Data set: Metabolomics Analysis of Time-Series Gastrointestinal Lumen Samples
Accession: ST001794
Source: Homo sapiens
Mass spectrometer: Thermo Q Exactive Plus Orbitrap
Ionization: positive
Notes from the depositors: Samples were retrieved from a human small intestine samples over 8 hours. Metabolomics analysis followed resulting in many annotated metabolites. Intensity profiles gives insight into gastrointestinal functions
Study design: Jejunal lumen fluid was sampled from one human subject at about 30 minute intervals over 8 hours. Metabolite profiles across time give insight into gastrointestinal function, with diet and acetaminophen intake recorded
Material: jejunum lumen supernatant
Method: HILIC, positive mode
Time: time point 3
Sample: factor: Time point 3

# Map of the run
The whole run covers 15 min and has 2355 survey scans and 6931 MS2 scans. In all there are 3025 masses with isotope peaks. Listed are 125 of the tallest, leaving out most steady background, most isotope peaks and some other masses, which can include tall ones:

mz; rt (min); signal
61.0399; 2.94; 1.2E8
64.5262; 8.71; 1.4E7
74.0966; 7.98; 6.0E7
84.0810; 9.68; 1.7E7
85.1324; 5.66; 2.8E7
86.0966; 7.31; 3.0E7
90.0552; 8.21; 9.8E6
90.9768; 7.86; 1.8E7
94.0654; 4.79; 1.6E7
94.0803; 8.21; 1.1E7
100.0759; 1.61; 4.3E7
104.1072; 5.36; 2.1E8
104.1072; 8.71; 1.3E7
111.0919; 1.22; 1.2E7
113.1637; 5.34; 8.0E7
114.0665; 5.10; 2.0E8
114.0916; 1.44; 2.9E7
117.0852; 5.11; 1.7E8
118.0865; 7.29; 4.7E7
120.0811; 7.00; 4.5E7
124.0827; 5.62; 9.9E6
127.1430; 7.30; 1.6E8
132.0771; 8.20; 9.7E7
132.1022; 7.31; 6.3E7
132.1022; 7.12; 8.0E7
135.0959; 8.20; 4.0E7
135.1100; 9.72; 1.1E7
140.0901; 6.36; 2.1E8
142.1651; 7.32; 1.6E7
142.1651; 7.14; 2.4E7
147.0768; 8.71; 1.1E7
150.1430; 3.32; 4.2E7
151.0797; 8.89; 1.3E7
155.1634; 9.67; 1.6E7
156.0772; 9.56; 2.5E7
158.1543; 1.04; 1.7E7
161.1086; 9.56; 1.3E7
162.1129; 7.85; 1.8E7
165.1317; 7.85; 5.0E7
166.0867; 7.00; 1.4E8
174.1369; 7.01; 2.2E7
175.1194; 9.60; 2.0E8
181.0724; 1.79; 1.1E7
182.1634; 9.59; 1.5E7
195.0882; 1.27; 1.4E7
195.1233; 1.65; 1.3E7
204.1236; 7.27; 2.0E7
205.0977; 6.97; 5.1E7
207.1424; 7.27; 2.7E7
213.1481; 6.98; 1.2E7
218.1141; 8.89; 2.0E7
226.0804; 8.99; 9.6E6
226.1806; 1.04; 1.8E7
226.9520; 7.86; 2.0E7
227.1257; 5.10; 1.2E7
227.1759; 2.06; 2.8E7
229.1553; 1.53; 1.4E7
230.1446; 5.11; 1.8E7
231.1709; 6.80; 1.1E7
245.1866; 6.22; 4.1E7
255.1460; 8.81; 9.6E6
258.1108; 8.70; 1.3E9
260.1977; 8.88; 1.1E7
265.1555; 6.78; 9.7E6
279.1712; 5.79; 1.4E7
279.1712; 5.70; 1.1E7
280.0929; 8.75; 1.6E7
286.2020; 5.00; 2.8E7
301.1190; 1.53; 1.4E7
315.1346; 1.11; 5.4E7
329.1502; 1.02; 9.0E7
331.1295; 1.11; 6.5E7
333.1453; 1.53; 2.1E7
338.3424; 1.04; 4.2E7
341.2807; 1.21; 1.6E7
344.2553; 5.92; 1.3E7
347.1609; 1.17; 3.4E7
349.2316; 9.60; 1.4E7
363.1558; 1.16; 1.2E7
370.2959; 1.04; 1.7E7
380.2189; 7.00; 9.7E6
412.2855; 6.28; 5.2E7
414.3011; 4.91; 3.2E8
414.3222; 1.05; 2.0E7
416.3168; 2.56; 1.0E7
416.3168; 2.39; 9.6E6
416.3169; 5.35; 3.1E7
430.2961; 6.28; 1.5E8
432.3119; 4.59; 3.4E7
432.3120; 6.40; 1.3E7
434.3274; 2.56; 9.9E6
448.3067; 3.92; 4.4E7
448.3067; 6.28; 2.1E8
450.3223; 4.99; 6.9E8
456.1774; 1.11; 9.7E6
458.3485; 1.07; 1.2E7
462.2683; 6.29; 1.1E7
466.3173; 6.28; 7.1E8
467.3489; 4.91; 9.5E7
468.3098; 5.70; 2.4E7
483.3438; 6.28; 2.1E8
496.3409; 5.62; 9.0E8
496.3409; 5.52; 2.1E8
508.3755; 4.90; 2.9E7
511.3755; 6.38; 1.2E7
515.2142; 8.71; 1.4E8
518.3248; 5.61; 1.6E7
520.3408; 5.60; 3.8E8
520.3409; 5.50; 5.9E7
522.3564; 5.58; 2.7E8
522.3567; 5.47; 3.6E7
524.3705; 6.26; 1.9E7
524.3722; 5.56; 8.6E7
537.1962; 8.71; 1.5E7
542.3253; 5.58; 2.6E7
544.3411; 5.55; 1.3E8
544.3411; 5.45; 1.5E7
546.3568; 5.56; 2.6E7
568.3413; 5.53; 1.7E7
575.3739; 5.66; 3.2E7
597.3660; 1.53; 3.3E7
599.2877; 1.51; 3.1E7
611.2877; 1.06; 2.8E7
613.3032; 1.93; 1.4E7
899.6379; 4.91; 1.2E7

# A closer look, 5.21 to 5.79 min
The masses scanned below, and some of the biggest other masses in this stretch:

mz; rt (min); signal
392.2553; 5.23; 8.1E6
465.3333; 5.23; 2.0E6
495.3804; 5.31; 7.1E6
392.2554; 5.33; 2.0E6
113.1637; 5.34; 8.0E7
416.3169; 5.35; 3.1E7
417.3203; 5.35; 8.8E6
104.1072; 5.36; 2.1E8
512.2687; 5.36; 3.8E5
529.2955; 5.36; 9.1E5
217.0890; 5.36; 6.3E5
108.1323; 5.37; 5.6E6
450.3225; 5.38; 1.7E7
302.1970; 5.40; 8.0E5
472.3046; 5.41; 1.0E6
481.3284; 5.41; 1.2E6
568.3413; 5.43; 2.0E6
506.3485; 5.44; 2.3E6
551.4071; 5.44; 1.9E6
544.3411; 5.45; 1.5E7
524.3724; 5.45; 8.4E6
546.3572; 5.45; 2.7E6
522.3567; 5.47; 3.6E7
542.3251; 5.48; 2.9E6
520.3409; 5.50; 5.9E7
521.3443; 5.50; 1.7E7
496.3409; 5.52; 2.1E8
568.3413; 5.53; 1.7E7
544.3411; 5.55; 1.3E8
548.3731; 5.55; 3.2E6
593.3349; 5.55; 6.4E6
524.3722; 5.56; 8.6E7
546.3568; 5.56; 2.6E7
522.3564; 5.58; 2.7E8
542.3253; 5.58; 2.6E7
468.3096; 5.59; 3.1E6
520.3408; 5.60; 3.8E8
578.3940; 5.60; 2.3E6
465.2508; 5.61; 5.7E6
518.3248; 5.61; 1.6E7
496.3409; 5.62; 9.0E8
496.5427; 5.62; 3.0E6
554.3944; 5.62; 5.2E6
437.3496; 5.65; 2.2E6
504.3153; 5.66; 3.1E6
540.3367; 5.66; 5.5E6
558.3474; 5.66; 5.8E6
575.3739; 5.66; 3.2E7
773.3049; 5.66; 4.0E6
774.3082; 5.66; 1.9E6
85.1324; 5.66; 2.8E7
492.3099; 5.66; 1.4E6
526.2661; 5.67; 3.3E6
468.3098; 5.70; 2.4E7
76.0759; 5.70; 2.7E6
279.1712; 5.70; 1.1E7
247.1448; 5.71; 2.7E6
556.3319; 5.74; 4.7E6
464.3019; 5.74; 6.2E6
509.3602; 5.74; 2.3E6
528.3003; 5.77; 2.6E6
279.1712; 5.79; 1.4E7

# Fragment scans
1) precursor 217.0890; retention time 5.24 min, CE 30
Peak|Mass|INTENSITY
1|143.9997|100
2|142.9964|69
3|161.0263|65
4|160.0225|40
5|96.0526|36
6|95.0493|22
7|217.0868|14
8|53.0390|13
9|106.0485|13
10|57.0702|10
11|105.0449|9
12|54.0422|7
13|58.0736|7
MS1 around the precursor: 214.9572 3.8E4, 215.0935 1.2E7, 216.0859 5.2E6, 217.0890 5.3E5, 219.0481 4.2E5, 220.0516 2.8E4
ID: Reads as magnesium adduct ion (MgC4H16N3O4Na+).

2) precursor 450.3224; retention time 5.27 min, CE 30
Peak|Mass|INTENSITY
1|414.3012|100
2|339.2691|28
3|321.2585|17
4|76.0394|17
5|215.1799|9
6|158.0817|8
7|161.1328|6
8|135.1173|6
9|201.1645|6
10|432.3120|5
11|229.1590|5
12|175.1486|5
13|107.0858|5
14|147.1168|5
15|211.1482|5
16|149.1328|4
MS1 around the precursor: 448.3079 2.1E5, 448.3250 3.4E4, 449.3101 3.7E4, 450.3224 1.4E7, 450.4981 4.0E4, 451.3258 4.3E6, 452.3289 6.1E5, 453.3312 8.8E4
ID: C26H43NO5, seen as [M+H]+. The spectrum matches Glycoursodeoxycholic acid, CC(CCC(=O)NCC(=O)O)C1CCC2C3C(O)CC4CC(O)CCC4(C)C3CCC12C (MSI level 2). Ambiguous: glycodeoxycholic acid (CC(CCC(=O)NCC(=O)O)C1CCC2C3CCC4CC(O)CCC4(C)C3CC(O)C12C) fits too.
Peak formulas, by exact mass:
76.0394: C2H6NO2+
107.0858: C8H11+
135.1173: C10H15+
147.1168: C11H15+
149.1328: C11H17+
158.0817: C7H12NO3+
161.1328: C12H17+
175.1486: C13H19+
201.1645: C15H21+
211.1482: C16H19+
215.1799: C16H23+
229.1590: C16H21O+
321.2585: C24H33+
339.2691: C24H35O+
414.3012: C26H40NO3+ (2 H2O lost)
432.3120: C26H42NO4+ (H2O lost)

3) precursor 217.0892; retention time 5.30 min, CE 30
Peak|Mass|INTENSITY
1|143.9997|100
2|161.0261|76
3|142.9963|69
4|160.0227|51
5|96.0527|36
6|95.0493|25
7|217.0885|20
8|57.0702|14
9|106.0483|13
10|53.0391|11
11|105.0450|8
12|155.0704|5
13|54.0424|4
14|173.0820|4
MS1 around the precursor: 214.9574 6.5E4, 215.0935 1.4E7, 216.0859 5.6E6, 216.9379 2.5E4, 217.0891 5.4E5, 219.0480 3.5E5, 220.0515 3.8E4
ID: Reads as magnesium adduct ion (MgC4H16N3O4Na+).

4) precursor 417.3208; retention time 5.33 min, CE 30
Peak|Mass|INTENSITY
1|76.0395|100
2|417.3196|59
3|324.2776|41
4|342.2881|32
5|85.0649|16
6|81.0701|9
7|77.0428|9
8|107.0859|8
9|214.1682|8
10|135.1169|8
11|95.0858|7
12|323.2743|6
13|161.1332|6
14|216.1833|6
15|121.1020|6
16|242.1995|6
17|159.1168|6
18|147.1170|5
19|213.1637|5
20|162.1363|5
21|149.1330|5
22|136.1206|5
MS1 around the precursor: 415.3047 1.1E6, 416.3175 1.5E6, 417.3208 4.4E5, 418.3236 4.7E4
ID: Likely Glycolithocholic acid, CC(CCC(=O)NCC(=O)O)C1CCC2C3CCC4CC(O)CCC4(C)C3CCC12C (C26H43NO4, [M+H-H2O]+). Likely class: Steroids and steroid derivatives. The selected precursor is its M+1 isotope peak.

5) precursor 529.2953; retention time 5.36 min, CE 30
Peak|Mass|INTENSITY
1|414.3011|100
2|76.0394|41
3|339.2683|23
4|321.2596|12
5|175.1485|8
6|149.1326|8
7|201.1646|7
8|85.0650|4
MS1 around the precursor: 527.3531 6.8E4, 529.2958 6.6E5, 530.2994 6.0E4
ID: Ion C26H45N2O7S+, likely [M+NH4]+ of C26H41NO7S; structure open.

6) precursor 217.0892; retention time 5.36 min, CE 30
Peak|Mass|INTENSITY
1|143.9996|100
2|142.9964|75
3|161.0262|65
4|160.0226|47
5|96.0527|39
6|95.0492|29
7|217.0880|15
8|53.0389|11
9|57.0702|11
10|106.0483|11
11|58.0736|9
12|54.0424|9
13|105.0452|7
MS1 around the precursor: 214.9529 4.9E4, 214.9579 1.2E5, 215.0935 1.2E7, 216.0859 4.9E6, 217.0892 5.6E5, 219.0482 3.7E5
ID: Reads as magnesium adduct ion (MgC4H16N3O4Na+).

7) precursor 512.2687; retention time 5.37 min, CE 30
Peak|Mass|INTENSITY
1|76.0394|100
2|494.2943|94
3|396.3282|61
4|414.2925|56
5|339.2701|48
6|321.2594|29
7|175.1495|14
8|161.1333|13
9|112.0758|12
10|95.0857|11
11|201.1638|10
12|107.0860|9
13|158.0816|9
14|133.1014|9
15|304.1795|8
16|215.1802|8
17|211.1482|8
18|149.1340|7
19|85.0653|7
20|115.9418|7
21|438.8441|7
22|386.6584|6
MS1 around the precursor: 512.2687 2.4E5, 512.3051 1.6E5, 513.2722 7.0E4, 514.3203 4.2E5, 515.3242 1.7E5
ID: Comes out with scan 5, and together they fit one molecule, C26H41NO7S, as [M+NH4]+ there and [M+H]+ here. So this ion is probably C26H42NO7S+.
Peak formulas, by exact mass:
76.0394: C2H6NO2+
85.0653: C5H9O+
95.0857: C7H11+
107.0860: C8H11+
112.0758: C6H10NO+
133.1014: C10H13+
158.0816: C7H12NO3+
161.1333: C12H17+
175.1495: C13H19+
201.1638: C15H21+
211.1482: C16H19+
215.1802: C16H23+
321.2594: C24H33+
339.2701: C24H35O+ (C2H7NO6S lost)
Structure candidates, most likely first:
CC(CCC(=O)NCC(=O)O)C1CCC2C3CC=C4CC(OS(=O)(=O)O)CCC4(C)C3CCC12C as [M+H]+, p=17%
CC(CCC(=O)NCC(=O)O)C1CCC2C3C(O)CC4CC(OS(=O)(=O)O)CCC4(C)C3CCC12C as [M+H-H2O]+, p=3%
not listed, p=80%

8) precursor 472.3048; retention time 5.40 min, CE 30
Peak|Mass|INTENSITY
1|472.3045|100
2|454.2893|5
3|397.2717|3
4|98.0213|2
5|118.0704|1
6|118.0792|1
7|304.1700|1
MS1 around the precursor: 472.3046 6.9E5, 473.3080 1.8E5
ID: Ion formula C26H43NNaO5+; adduct and structure open. A better scan would help confirm this.

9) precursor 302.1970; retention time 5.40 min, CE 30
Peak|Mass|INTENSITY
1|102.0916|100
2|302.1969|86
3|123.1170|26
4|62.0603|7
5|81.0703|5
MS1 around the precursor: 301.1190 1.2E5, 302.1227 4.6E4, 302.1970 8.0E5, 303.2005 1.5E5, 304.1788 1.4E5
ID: [M+H]+ of C15H27NO5; best candidate, uncertain: CC1(C)CC(OC(=O)CCC(=O)O)CC(C)(C)N1CCO.
Peak formulas, by exact mass:
62.0603: C2H8NO+
81.0703: C6H9+
102.0916: C5H12NO+
123.1170: C9H15+ (C6H13NO5 lost)
302.1969: C15H28NO5+ (precursor)
Structure candidates for C15H27NO5 [M+H]+, most likely first:
CC1(C)CC(OC(=O)CCC(=O)O)CC(C)(C)N1CCO, p=65%
CC1(C)CC(O)CC(C)(C)N1CCOC(=O)CCC(=O)O, p=5%
CCON1C(C)(C)CC(OC(=O)CCC(=O)O)CC1(C)C, p=4%
CC(O)N1C(C)(C)CC(OC(=O)CCC(=O)O)CC1(C)C, p=3%
not listed, p=23%

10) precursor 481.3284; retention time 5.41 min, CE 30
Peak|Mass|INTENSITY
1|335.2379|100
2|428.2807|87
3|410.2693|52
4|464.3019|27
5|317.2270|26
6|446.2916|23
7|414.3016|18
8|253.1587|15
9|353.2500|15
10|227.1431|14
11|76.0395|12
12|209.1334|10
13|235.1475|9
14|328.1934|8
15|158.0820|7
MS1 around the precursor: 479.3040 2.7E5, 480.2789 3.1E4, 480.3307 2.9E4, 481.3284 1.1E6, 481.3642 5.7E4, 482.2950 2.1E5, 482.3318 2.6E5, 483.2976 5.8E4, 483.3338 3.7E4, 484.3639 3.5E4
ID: [M+NH4]+ of C26H41NO6; best candidate, uncertain: 7-oxo-glycodeoxycholate, CC(CCC(=O)NCC(=O)O)C1CCC2C3C(=O)CC4CC(O)CCC4(C)C3CC(O)C12C. Likely class: Steroids and steroid derivatives.
Peak formulas, by exact mass:
76.0395: C2H6NO2+
158.0820: C7H12NO3+
209.1334: C16H17+
227.1431: C16H19O+
253.1587: C18H21O+
317.2270: C24H29+
335.2379: C24H31O+
410.2693: C26H36NO3+
428.2807: C26H38NO4+ (2 H2O + NH3 lost)
446.2916: C26H40NO5+ (H2O + NH3 lost)
464.3019: C26H42NO6+ (NH3 lost)
Structure candidates for C26H41NO6 [M+NH4]+, most likely first:
7-oxo-glycodeoxycholate, CC(CCC(=O)NCC(=O)O)C1CCC2C3C(=O)CC4CC(O)CCC4(C)C3CC(O)C12C, p=60%
not listed, p=40%

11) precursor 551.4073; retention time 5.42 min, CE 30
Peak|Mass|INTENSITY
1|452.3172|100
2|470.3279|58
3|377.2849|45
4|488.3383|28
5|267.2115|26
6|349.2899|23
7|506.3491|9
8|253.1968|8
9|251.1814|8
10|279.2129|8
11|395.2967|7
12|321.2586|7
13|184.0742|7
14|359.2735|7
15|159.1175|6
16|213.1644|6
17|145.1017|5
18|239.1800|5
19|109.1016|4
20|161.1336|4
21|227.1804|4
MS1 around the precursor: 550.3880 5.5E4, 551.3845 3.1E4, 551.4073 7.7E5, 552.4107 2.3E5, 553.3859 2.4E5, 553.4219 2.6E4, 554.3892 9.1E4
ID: Ion C31H55N2O6+, likely [M+NH4]+ of C31H51NO6; structure open.
Peak formulas, by exact mass:
109.1016: C8H13+
145.1017: C11H13+
159.1175: C12H15+
161.1336: C12H17+
213.1644: C16H21+
227.1804: C17H23+
239.1800: C18H23+
267.2115: C20H27+
452.3172: C29H42NO3+
470.3279: C29H44NO4+
488.3383: C29H46NO5+
506.3491: C29H48NO6+ (C2H7N lost)

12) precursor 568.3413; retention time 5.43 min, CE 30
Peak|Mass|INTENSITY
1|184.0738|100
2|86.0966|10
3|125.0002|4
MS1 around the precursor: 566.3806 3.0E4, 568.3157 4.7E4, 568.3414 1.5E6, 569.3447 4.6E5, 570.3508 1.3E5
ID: Likely the lipid LPC 22:6 (C30H50NO7P, [M+H]+).
Peak formulas, by exact mass:
86.0966: C5H12N+
125.0002: C2H6O4P+
184.0738: C5H15NO4P+

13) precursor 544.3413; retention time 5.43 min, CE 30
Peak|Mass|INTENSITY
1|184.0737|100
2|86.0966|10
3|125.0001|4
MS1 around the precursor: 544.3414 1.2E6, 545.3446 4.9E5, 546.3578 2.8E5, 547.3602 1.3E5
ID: A weak lead: LPC 20:4, C28H50NO7P, [M+H]+.
Peak formulas, by exact mass:
86.0966: C5H12N+
125.0001: C2H6O4P+
184.0737: C5H15NO4P+

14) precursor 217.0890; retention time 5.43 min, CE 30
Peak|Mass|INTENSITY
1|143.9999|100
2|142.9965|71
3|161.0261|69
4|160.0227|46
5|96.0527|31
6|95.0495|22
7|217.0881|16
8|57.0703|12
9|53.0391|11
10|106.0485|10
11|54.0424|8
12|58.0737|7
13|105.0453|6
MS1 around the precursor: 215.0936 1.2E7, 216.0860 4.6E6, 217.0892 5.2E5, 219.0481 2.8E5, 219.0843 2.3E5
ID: Reads as magnesium adduct ion (MgC4H16N3O4Na+).

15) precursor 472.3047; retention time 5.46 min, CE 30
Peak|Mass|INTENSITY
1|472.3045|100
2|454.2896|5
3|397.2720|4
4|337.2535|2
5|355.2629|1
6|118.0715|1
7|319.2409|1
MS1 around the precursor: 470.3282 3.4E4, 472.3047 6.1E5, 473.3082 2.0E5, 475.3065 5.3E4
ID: [M+Na]+ of C26H43NO5; best candidate, uncertain: glycodeoxycholic acid, CC(CCC(=O)NCC(=O)O)C1CCC2C3CCC4CC(O)CCC4(C)C3CC(O)C12C.

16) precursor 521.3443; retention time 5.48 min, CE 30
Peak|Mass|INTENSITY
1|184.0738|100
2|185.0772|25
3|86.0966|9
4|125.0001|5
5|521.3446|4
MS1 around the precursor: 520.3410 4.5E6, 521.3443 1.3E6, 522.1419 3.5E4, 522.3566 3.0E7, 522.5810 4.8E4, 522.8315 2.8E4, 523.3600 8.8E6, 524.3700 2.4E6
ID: Likely the lipid LPC 18:2 (C26H50NO7P, [M+H]+). The selected precursor is its M+1 isotope peak.

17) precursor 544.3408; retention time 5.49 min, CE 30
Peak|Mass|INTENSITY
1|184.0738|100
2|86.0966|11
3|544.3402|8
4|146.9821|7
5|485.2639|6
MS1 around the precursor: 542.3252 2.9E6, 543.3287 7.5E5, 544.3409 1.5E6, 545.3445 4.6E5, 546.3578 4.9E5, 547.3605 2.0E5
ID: A weak lead: LPC 20:4, C28H50NO7P, [M+H]+.
Peak formulas, by exact mass:
86.0966: C5H12N+
184.0738: C5H15NO4P+
544.3402: C28H51NO7P+ (precursor)

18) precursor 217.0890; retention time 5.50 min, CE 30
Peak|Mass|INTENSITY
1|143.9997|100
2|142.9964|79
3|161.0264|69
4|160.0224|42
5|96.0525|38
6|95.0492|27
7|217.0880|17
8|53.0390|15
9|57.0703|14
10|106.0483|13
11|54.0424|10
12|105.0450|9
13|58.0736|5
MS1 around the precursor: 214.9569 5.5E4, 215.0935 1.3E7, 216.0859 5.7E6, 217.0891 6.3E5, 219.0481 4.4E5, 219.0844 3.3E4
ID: Reads as magnesium adduct ion (MgC4H16N3O4Na+).

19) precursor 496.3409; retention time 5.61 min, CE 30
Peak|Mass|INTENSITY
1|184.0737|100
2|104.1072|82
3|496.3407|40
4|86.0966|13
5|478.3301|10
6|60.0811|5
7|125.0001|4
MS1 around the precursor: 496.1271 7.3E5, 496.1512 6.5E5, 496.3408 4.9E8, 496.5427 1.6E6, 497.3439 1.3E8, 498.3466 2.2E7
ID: Fragments are those of a lysophosphatidylcholine. Mass fits LPC 16:0, C24H50NO7P, as [M+H]+.
Peak formulas, by exact mass:
60.0811: C3H10N+
86.0966: C5H12N+
104.1072: C5H14NO+
125.0001: C2H6O4P+
184.0737: C5H15NO4P+
478.3301: C24H49NO6P+ (H2O lost)
496.3407: C24H51NO7P+ (precursor)

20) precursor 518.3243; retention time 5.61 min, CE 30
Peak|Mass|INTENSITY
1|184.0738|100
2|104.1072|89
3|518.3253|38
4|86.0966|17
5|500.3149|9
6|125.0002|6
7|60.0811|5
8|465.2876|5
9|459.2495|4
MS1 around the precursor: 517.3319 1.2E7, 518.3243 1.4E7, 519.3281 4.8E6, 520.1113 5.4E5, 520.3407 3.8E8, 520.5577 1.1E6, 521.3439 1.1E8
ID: Elutes with scan 19, and together they fit one molecule, C24H50NO7P, as [M+H]+ there and [M+Na]+ here. So this ion is probably C24H50NNaO7P+.
Peak formulas, by exact mass:
60.0811: C3H10N+
86.0966: C5H12N+
104.1072: C5H14NO+
459.2495: C21H41NaO7P+ (C3H9N lost)
518.3253: C24H50NNaO7P+ (precursor)

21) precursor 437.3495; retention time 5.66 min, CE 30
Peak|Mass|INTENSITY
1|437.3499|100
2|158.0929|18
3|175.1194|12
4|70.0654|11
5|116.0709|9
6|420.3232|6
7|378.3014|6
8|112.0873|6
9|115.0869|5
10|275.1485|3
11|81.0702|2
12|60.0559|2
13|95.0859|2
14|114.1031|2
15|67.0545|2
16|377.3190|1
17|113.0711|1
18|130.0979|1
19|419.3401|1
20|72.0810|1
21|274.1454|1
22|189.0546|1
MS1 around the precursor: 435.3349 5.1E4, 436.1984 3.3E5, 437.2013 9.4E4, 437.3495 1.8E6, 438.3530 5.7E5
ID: Ion C24H45N4O3+, likely [M+H]+ of C24H44N4O3; structure open. Likely class: Carboxylic acids and derivatives.
Peak formulas, by exact mass:
67.0545: C5H7+
70.0654: C4H8N+
72.0810: C4H10N+
81.0702: C6H9+
95.0859: C7H11+
112.0873: C5H10N3+
113.0711: C5H9N2O+
114.1031: C5H12N3+
115.0869: C5H11N2O+
116.0709: C5H10NO2+
130.0979: C5H12N3O+
158.0929: C6H12N3O2+
175.1194: C6H15N4O2+
189.0546: C11H9O3+
378.3014: C23H40NO3+ (CH5N3 lost)
419.3401: C24H43N4O2+ (H2O lost)
420.3232: C24H42N3O3+ (NH3 lost)
437.3499: C24H45N4O3+ (precursor)

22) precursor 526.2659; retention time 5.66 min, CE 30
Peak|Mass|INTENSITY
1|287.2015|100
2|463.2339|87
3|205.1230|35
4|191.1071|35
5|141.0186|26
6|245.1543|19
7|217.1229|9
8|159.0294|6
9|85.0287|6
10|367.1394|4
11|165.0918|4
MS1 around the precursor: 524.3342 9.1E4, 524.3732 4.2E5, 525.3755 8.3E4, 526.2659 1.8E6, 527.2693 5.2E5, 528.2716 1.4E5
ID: Ion C26H40NO10+, likely [M+NH4]+ of C26H36O10; structure open. Likely class: Prenol lipids.
Peak formulas, by exact mass:
85.0287: C4H5O2+
141.0186: C6H5O4+
159.0294: C6H7O5+
165.0918: C10H13O2+
191.1071: C12H15O2+
205.1230: C13H17O2+
217.1229: C14H17O2+
245.1543: C16H21O2+
287.2015: C19H27O2+
367.1394: C18H23O8+ (C8H17NO2 lost)
463.2339: C25H35O8+ (CH5NO2 lost)

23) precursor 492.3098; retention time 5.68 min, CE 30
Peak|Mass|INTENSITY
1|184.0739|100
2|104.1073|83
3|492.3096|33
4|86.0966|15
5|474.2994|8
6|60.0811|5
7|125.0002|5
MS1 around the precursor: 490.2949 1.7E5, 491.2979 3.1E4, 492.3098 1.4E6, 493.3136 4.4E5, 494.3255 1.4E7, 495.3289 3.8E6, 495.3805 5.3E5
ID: Level 3: LPC 16:2 | C24H46NO7P | [M+H]+.
Peak formulas, by exact mass:
60.0811: C3H10N+
86.0966: C5H12N+
104.1073: C5H14NO+
125.0002: C2H6O4P+
184.0739: C5H15NO4P+
474.2994: C24H45NO6P+ (H2O lost)
492.3096: C24H47NO7P+ (precursor)

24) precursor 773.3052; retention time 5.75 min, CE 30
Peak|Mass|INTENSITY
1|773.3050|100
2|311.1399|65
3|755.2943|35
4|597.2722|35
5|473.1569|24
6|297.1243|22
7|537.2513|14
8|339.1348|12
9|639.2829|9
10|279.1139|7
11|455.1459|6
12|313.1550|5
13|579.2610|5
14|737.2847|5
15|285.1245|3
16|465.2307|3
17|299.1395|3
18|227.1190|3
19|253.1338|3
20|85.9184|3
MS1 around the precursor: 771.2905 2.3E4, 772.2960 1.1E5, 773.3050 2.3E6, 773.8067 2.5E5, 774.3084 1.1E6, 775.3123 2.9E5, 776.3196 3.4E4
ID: Ion C40H45N4O12+, likely [M+H]+ of C40H44N4O12; structure open. Likely class: Tetrapyrroles and derivatives.
Peak formulas, by exact mass:
227.1190: C14H15N2O+
253.1338: C16H17N2O+
279.1139: C17H15N2O2+
285.1245: C16H17N2O3+
297.1243: C17H17N2O3+
299.1395: C17H19N2O3+
311.1399: C18H19N2O3+
313.1550: C18H21N2O3+
339.1348: C19H19N2O4+
455.1459: C23H23N2O8+
473.1569: C23H25N2O9+
537.2513: C32H33N4O4+
597.2722: C34H37N4O6+ (C6H8O6 lost)
737.2847: C40H41N4O10+ (2 H2O lost)
755.2943: C40H43N4O11+ (H2O lost)
773.3050: C40H45N4O12+ (precursor)

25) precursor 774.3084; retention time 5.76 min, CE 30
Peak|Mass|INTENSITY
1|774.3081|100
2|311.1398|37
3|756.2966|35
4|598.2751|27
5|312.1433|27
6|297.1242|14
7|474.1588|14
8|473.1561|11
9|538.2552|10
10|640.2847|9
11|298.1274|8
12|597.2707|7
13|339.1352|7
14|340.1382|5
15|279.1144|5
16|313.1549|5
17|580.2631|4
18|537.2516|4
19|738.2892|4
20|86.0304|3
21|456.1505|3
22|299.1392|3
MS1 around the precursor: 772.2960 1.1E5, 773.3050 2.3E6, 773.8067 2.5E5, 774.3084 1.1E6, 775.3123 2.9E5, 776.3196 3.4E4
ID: Ion C40H45N4O12+, likely [M+H]+ of C40H44N4O12; structure open. Likely class: Tetrapyrroles and derivatives. The selected precursor is its M+1 isotope peak.

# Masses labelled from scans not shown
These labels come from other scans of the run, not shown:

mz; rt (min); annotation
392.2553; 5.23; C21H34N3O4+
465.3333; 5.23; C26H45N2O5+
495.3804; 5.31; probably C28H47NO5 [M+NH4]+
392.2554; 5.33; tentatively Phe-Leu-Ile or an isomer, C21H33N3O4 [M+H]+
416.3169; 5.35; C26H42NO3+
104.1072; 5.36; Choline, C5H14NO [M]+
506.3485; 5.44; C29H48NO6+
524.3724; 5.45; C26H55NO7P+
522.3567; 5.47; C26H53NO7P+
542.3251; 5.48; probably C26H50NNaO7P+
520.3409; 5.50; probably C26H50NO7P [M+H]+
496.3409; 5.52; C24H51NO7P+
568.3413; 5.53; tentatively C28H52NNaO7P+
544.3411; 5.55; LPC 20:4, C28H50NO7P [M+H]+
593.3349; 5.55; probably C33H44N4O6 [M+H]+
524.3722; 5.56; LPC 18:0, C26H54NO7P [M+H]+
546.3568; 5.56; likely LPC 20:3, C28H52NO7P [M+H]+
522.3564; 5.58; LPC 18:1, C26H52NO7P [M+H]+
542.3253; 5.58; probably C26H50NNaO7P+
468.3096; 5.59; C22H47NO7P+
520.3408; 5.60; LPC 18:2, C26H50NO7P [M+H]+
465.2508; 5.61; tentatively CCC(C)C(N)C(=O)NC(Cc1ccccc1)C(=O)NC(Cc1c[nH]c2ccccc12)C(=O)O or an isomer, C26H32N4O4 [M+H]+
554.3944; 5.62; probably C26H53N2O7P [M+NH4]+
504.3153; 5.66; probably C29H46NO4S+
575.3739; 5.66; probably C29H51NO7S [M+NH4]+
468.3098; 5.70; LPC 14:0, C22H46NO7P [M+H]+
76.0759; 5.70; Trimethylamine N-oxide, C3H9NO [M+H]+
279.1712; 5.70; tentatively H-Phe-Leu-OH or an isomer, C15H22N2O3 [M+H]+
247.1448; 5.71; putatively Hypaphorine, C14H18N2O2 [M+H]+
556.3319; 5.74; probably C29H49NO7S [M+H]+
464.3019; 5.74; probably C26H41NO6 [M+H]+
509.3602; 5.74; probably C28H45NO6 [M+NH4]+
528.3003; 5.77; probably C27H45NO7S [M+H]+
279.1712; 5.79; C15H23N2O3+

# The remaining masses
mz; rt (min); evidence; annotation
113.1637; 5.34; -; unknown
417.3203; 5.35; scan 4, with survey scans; probably an isotope peak of 416.3169
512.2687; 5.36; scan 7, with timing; probably [M+H]+ of the molecule that gives 529.2955 (C26H41NO7S)
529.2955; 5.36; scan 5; probably C26H41NO7S [M+NH4]+
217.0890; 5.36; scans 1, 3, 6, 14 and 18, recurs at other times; probably a magnesium adduct ion (perhaps background, or a peak's tail)
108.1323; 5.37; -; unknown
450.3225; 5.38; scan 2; putatively Glycoursodeoxycholic acid or an isomer, C26H43NO5 [M+H]+
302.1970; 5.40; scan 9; tentatively CC1(C)CC(OC(=O)CCC(=O)O)CC(C)(C)N1CCO, C15H27NO5 [M+H]+, usually a lab contaminant
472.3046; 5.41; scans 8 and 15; tentatively glycodeoxycholic acid, C26H43NO5 [M+Na]+
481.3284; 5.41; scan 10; tentatively 7-oxo-glycodeoxycholate, C26H41NO6 [M+NH4]+
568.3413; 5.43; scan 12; likely LPC 22:6, C30H50NO7P [M+H]+
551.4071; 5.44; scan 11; probably C31H51NO6 [M+NH4]+
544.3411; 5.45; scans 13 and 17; tentatively LPC 20:4, C28H50NO7P [M+H]+
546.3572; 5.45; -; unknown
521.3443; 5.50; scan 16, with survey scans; probably an isotope peak of 520.3409
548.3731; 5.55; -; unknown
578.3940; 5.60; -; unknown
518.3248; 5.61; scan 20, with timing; probably [M+Na]+ of the molecule that gives 496.3409 (LPC 16:0)
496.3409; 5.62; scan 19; LPC 16:0, C24H50NO7P [M+H]+
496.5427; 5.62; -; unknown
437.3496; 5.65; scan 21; probably C24H44N4O3 [M+H]+
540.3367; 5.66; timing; probably [M+H-H2O]+ of the molecule that gives 575.3739 (C29H51NO7S)
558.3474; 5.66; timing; probably [M+H]+ of the molecule that gives 575.3739 (C29H51NO7S)
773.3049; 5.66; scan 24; probably C40H44N4O12 [M+H]+
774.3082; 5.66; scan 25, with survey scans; probably an isotope peak of 773.3049
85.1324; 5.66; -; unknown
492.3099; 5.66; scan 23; LPC 16:2, C24H46NO7P [M+H]+
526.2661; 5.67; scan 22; probably C26H36O10 [M+NH4]+

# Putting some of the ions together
- At 5.36 min, 2 masses probably come from one molecule, C26H41NO7S: 529.2955 [M+NH4]+ and 512.2687 [M+H]+.
- At 5.62 min, 2 masses probably come from one molecule, LPC 16:0 (C24H50NO7P): 496.3409 [M+H]+ and 518.3248 [M+Na]+.
- At 5.66 min, 3 masses probably come from one molecule, C29H51NO7S: 575.3739 [M+NH4]+, 558.3474 [M+H]+ and 540.3367 [M+H-H2O]+.